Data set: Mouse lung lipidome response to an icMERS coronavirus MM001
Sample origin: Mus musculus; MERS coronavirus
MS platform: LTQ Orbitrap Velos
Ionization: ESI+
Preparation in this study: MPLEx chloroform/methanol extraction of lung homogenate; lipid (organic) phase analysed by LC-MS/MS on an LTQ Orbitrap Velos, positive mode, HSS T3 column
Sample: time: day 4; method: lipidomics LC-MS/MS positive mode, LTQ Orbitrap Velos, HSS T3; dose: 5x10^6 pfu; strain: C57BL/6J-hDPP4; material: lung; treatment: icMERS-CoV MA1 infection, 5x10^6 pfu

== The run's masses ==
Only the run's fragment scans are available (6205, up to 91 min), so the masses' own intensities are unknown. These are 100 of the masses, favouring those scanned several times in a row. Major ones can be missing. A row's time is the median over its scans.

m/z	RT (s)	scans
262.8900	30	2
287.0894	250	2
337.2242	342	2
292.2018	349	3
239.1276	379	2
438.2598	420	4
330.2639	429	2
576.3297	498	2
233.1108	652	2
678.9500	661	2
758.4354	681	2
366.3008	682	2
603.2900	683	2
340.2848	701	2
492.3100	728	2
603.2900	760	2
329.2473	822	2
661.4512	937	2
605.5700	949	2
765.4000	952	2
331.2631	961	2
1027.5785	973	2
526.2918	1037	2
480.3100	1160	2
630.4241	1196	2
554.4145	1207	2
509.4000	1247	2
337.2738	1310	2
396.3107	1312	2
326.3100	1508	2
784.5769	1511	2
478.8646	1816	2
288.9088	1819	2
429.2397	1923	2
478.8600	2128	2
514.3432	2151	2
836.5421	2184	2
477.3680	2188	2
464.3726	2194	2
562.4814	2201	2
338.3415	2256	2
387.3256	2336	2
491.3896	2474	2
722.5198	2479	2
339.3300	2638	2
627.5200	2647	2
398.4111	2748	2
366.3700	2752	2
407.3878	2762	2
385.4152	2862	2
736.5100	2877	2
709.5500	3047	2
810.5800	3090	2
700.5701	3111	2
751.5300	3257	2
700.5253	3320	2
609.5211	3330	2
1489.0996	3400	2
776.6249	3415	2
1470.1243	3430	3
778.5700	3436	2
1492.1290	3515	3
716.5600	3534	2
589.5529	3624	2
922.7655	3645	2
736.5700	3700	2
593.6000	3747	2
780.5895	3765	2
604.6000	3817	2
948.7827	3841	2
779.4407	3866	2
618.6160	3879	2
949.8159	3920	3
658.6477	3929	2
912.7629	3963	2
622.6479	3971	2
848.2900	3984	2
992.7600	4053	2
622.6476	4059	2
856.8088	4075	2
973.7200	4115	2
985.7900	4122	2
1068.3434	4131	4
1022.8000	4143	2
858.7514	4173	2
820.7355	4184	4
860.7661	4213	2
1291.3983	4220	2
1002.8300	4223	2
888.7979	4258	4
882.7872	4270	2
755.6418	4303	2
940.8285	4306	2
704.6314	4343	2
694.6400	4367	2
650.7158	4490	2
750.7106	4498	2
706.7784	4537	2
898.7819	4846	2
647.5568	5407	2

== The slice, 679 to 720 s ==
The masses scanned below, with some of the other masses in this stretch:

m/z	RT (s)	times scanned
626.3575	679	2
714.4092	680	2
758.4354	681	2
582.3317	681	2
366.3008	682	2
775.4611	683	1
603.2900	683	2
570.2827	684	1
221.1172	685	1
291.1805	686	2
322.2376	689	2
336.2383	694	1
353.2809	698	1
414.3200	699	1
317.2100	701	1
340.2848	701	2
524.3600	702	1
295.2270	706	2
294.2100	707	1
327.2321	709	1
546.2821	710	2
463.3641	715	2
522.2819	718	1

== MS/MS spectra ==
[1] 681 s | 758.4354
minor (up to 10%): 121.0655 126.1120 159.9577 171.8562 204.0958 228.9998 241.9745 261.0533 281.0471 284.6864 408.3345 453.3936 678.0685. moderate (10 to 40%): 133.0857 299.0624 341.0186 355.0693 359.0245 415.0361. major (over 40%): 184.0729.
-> Reads as siloxane background ion. This scan alone may not settle the call.

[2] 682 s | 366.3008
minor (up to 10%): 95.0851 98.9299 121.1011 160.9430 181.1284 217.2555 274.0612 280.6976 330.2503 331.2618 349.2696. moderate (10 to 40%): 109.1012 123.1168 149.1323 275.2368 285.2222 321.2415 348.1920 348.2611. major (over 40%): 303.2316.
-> The ion is C22H40NO3+.
Peak formulas, by exact mass:
95.0851 C7H11+
109.1012 C8H13+
121.1011 C9H13+
123.1168 C9H15+
149.1323 C11H17+
275.2368 C19H31O+ loss of C3H9NO2
285.2222 C20H29O+
303.2316 C20H31O2+
321.2415 C20H33O3+ loss of C2H7N
331.2618 C22H35O2+ loss of H2O + NH3

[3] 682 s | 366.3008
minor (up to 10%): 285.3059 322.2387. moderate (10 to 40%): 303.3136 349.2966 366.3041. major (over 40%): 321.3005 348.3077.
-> The ion is C22H40NO3+. This scan alone may not settle the call.
Peak formulas, by exact mass:
349.2966 C22H39NO2+•
366.3041 C22H40NO3+ (precursor)

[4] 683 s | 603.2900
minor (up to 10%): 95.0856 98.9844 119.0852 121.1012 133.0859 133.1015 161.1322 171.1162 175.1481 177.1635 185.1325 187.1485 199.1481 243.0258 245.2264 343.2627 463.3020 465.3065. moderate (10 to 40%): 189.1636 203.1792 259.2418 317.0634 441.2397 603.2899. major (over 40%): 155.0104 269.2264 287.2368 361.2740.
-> A weak lead: LPI 20:4, C29H49O12P, [M+H-H2O]+.
Peak formulas, by exact mass:
98.9844 H4O4P+
133.0859 C6H13O3+
155.0104 C3H8O5P+
175.1481 C13H19+
177.1635 C13H21+
189.1636 C14H21+
199.1481 C15H19+
203.1792 C15H23+
245.2264 C18H29+
259.2418 C19H31+
269.2264 C20H29+
287.2368 C20H31O+
361.2740 C23H37O3+
441.2397 C23H38O6P+
463.3020 C27H43O6+
603.2899 C29H48O11P+ (precursor)

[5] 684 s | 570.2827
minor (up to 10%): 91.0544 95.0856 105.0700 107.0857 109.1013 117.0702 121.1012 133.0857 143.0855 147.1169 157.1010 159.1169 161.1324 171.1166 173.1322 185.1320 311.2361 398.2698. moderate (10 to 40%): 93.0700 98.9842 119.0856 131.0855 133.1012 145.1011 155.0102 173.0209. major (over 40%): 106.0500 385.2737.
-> [M+H]+ of LPS 22:6, C28H44NO9P; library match, given at the level the spectrum supports. The chain is known only by its carbons and double bonds. Class: lysophosphatidylserine.
Peak formulas, by exact mass:
91.0544 C7H7+
93.0700 C7H9+
95.0856 C7H11+
98.9842 H4O4P+
105.0700 C8H9+
106.0500 C3H8NO3+
107.0857 C8H11+
109.1013 C8H13+
117.0702 C9H9+
119.0856 C9H11+
121.1012 C9H13+
131.0855 C10H11+
133.1012 C10H13+
143.0855 C11H11+
145.1011 C11H13+
147.1169 C11H15+
155.0102 C3H8O5P+
157.1010 C12H13+
159.1169 C12H15+
161.1324 C12H17+
171.1166 C13H15+
173.0209 C3H10O6P+
173.1322 C13H17+
185.1320 C14H17+
398.2698 C25H36NO3+

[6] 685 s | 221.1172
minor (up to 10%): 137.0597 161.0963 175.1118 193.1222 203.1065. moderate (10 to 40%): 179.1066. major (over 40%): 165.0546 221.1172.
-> The ion is C13H17O3+.
Peak formulas, by exact mass:
165.0546 C9H9O3+ loss of C4H8
179.1066 C11H15O2+ loss of C2H2O
193.1222 C12H17O2+ loss of CO
203.1065 C13H15O2+ loss of H2O
221.1172 C13H17O3+ (precursor)

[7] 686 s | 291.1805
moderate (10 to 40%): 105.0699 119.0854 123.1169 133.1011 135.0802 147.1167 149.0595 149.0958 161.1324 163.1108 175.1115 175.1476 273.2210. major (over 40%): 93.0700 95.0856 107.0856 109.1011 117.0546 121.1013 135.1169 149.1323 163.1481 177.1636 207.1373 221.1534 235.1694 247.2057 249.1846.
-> Ranked ion formulas (unconfirmed): C14H27O6+, score 0.19; C15H23N4O2+, score 0.16. Small ions: 123.1169 C9H15+, 117.0546 C5H9O3+, 109.1011 C8H13+, 95.0856 C7H11+.

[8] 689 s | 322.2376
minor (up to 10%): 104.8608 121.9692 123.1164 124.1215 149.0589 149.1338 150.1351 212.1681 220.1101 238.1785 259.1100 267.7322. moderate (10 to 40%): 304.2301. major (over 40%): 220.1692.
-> The ion is C19H32NO3+.
Peak formulas, by exact mass:
123.1164 C9H15+
149.0589 C9H9O2+
220.1692 C14H22NO+
238.1785 C14H24NO2+ loss of C5H8O

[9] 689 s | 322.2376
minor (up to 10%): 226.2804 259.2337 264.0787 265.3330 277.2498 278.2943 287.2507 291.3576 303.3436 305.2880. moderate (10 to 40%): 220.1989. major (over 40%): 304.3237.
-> The ion is C19H32NO3+. This scan alone may not settle the call. Much of the strong signal is not assigned to this ion.

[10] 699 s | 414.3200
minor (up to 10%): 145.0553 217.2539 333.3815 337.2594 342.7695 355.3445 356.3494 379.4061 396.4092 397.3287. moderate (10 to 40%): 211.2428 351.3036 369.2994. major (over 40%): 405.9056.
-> Mass differences fit CH3NO to 369.2994, C8H13NO5 to 211.2428.

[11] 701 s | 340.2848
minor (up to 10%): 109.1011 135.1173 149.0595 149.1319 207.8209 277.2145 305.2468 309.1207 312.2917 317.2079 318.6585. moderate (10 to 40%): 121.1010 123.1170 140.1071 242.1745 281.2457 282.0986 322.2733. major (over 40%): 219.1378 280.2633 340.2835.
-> Ion formula probably C20H38NO3+.
Peak formulas, by exact mass:
109.1011 C8H13+
121.1010 C9H13+
123.1170 C9H15+
135.1173 C10H15+
140.1071 C8H14NO+
149.0595 C9H9O2+
149.1319 C11H17+
242.1745 C13H24NO3+ loss of C7H14
277.2145 C18H29O2+
280.2633 C18H34NO+ loss of C2H4O2
281.2457 C18H33O2+ loss of C2H5NO
305.2468 C20H33O2+ loss of H2O + NH3
312.2917 C19H38NO2+ loss of CO
322.2733 C20H36NO2+ loss of H2O
340.2835 C20H38NO3+ (precursor)

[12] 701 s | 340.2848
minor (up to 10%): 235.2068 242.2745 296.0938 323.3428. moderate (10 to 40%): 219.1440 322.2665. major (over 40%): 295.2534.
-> Ion formula probably C20H38NO3+. This scan alone may not settle the call.

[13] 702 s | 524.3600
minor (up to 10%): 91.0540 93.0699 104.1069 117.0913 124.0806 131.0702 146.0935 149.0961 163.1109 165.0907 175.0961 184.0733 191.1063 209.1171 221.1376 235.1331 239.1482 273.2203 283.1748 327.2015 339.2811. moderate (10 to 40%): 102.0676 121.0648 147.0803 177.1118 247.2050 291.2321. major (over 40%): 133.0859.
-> Ranked ion formulas (unconfirmed): C29H50NO7+, score 0.17.

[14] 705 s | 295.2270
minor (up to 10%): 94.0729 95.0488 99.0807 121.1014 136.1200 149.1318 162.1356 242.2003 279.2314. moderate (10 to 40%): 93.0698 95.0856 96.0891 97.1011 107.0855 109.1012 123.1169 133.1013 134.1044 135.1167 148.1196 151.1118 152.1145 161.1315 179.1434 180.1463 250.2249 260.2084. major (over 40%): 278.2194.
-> Ion formula probably C18H31O3+. Much of the strong signal is not assigned to this ion.

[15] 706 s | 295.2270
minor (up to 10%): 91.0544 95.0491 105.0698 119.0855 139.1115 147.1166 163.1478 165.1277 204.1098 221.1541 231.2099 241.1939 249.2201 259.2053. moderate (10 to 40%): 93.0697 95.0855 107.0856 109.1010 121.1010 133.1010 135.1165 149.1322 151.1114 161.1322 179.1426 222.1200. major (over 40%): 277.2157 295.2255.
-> C18H31O3+; most likely C18H30O3 as [M+H]+. No structure assigned.
Peak formulas, by exact mass:
91.0544 C7H7+
93.0697 C7H9+
95.0491 C6H7O+
95.0855 C7H11+
105.0698 C8H9+
107.0856 C8H11+
109.1010 C8H13+
119.0855 C9H11+
121.1010 C9H13+
133.1010 C10H13+
135.1165 C10H15+
139.1115 C9H15O+
147.1166 C11H15+
149.1322 C11H17+
151.1114 C10H15O+
161.1322 C12H17+
163.1478 C12H19+
165.1277 C11H17O+
179.1426 C12H19O+
221.1541 C14H21O2+ loss of C4H10O
231.2099 C17H27+ loss of CH2O2 + H2O
241.1939 C18H25+ loss of 3 H2O
249.2201 C17H29O+ loss of CH2O2
259.2053 C18H27O+ loss of 2 H2O
277.2157 C18H29O2+ loss of H2O
295.2255 C18H31O3+ (precursor)

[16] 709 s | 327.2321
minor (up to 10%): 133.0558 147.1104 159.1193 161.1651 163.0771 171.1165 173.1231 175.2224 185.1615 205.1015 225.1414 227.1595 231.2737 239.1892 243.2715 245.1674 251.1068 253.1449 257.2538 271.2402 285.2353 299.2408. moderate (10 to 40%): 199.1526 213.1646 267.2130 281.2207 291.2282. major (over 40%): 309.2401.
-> Ion formula probably C22H31O2+. Much of the strong signal is not assigned to this ion.

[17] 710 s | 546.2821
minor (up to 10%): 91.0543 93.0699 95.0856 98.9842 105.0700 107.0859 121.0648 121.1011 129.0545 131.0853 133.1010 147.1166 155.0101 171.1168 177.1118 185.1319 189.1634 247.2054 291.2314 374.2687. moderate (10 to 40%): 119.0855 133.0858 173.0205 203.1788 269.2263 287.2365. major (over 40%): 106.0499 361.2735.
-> Lipid LPS 20:4 (C26H44NO9P, [M+H]+); chains and positions are not fixed.
Peak formulas, by exact mass:
91.0543 C7H7+
93.0699 C7H9+
95.0856 C7H11+
98.9842 H4O4P+
105.0700 C8H9+
106.0499 C3H8NO3+
107.0859 C8H11+
119.0855 C9H11+
121.0648 C8H9O+
121.1011 C9H13+
129.0545 C6H9O3+
131.0853 C10H11+
133.0858 C6H13O3+
133.1010 C10H13+
147.1166 C11H15+
155.0101 C3H8O5P+
171.1168 C13H15+
173.0205 C3H10O6P+
177.1118 C8H17O4+
185.1319 C14H17+
189.1634 C14H21+
203.1788 C15H23+
247.2054 C17H27O+
269.2263 C20H29+
287.2365 C20H31O+
291.2314 C19H31O2+
361.2735 C23H37O3+
374.2687 C23H36NO3+

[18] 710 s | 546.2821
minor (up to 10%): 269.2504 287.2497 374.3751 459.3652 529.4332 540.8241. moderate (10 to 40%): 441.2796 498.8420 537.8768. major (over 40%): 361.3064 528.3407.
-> The ion is C26H45NO9P+. This scan alone may not settle the call. Much of the strong signal is not assigned to this ion.

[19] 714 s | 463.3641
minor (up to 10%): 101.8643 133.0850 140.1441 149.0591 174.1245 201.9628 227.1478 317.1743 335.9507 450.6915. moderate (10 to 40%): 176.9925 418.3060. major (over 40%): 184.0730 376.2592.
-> Mass differences fit C2H7N to 418.3060. Small ions: 140.1441 C9H18N+.

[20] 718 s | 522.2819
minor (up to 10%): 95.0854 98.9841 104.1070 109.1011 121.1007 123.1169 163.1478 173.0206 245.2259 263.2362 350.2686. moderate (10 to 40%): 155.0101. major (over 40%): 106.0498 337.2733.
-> Level 3: related to LPS 18:0, with -H4 (-4.0313 Da). (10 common, 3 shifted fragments) Likely C24H44NO9P, observed as [M+H]+. Most simply four fewer hydrogens (two more double bonds or rings), position undetermined. The link is tentative.
Peak formulas, by exact mass:
95.0854 C7H11+
98.9841 H4O4P+
104.1070 C5H14NO+
106.0498 C3H8NO3+
109.1011 C8H13+
123.1169 C9H15+
155.0101 C3H8O5P+
173.0206 C3H10O6P+
263.2362 C18H31O+
337.2733 C21H37O3+
350.2686 C21H36NO3+

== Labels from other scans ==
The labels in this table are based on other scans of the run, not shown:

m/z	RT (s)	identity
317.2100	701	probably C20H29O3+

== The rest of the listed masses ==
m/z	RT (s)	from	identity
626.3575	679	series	probably an ethoxylated polymer, one of a series with steps of C2H4O
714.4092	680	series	probably an ethoxylated polymer, one of a series with steps of C2H4O
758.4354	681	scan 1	probably a siloxane background ion, in a PEG-type series, so probably a contaminant
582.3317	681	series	probably an ethoxylated polymer, one of a series with steps of C2H4O
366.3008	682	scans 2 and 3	C22H40NO3+
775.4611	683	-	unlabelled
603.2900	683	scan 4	tentatively LPI 20:4, C29H49O12P [M+H-H2O]+
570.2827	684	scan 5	putatively LPS 22:6, C28H44NO9P [M+H]+
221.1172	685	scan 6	C13H17O3+
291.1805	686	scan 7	unlabelled
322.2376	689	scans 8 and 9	C19H32NO3+
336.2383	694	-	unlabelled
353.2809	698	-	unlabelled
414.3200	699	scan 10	unlabelled
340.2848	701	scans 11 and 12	tentatively C20H38NO3+
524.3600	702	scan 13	unlabelled
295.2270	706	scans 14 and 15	probably C18H30O3 [M+H]+
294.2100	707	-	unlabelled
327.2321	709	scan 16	tentatively C22H31O2+ (the spectrum may be mixed)
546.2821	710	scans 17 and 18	LPS 20:4, C26H44NO9P [M+H]+
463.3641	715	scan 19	unlabelled
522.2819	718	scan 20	probably C24H44NO9P [M+H]+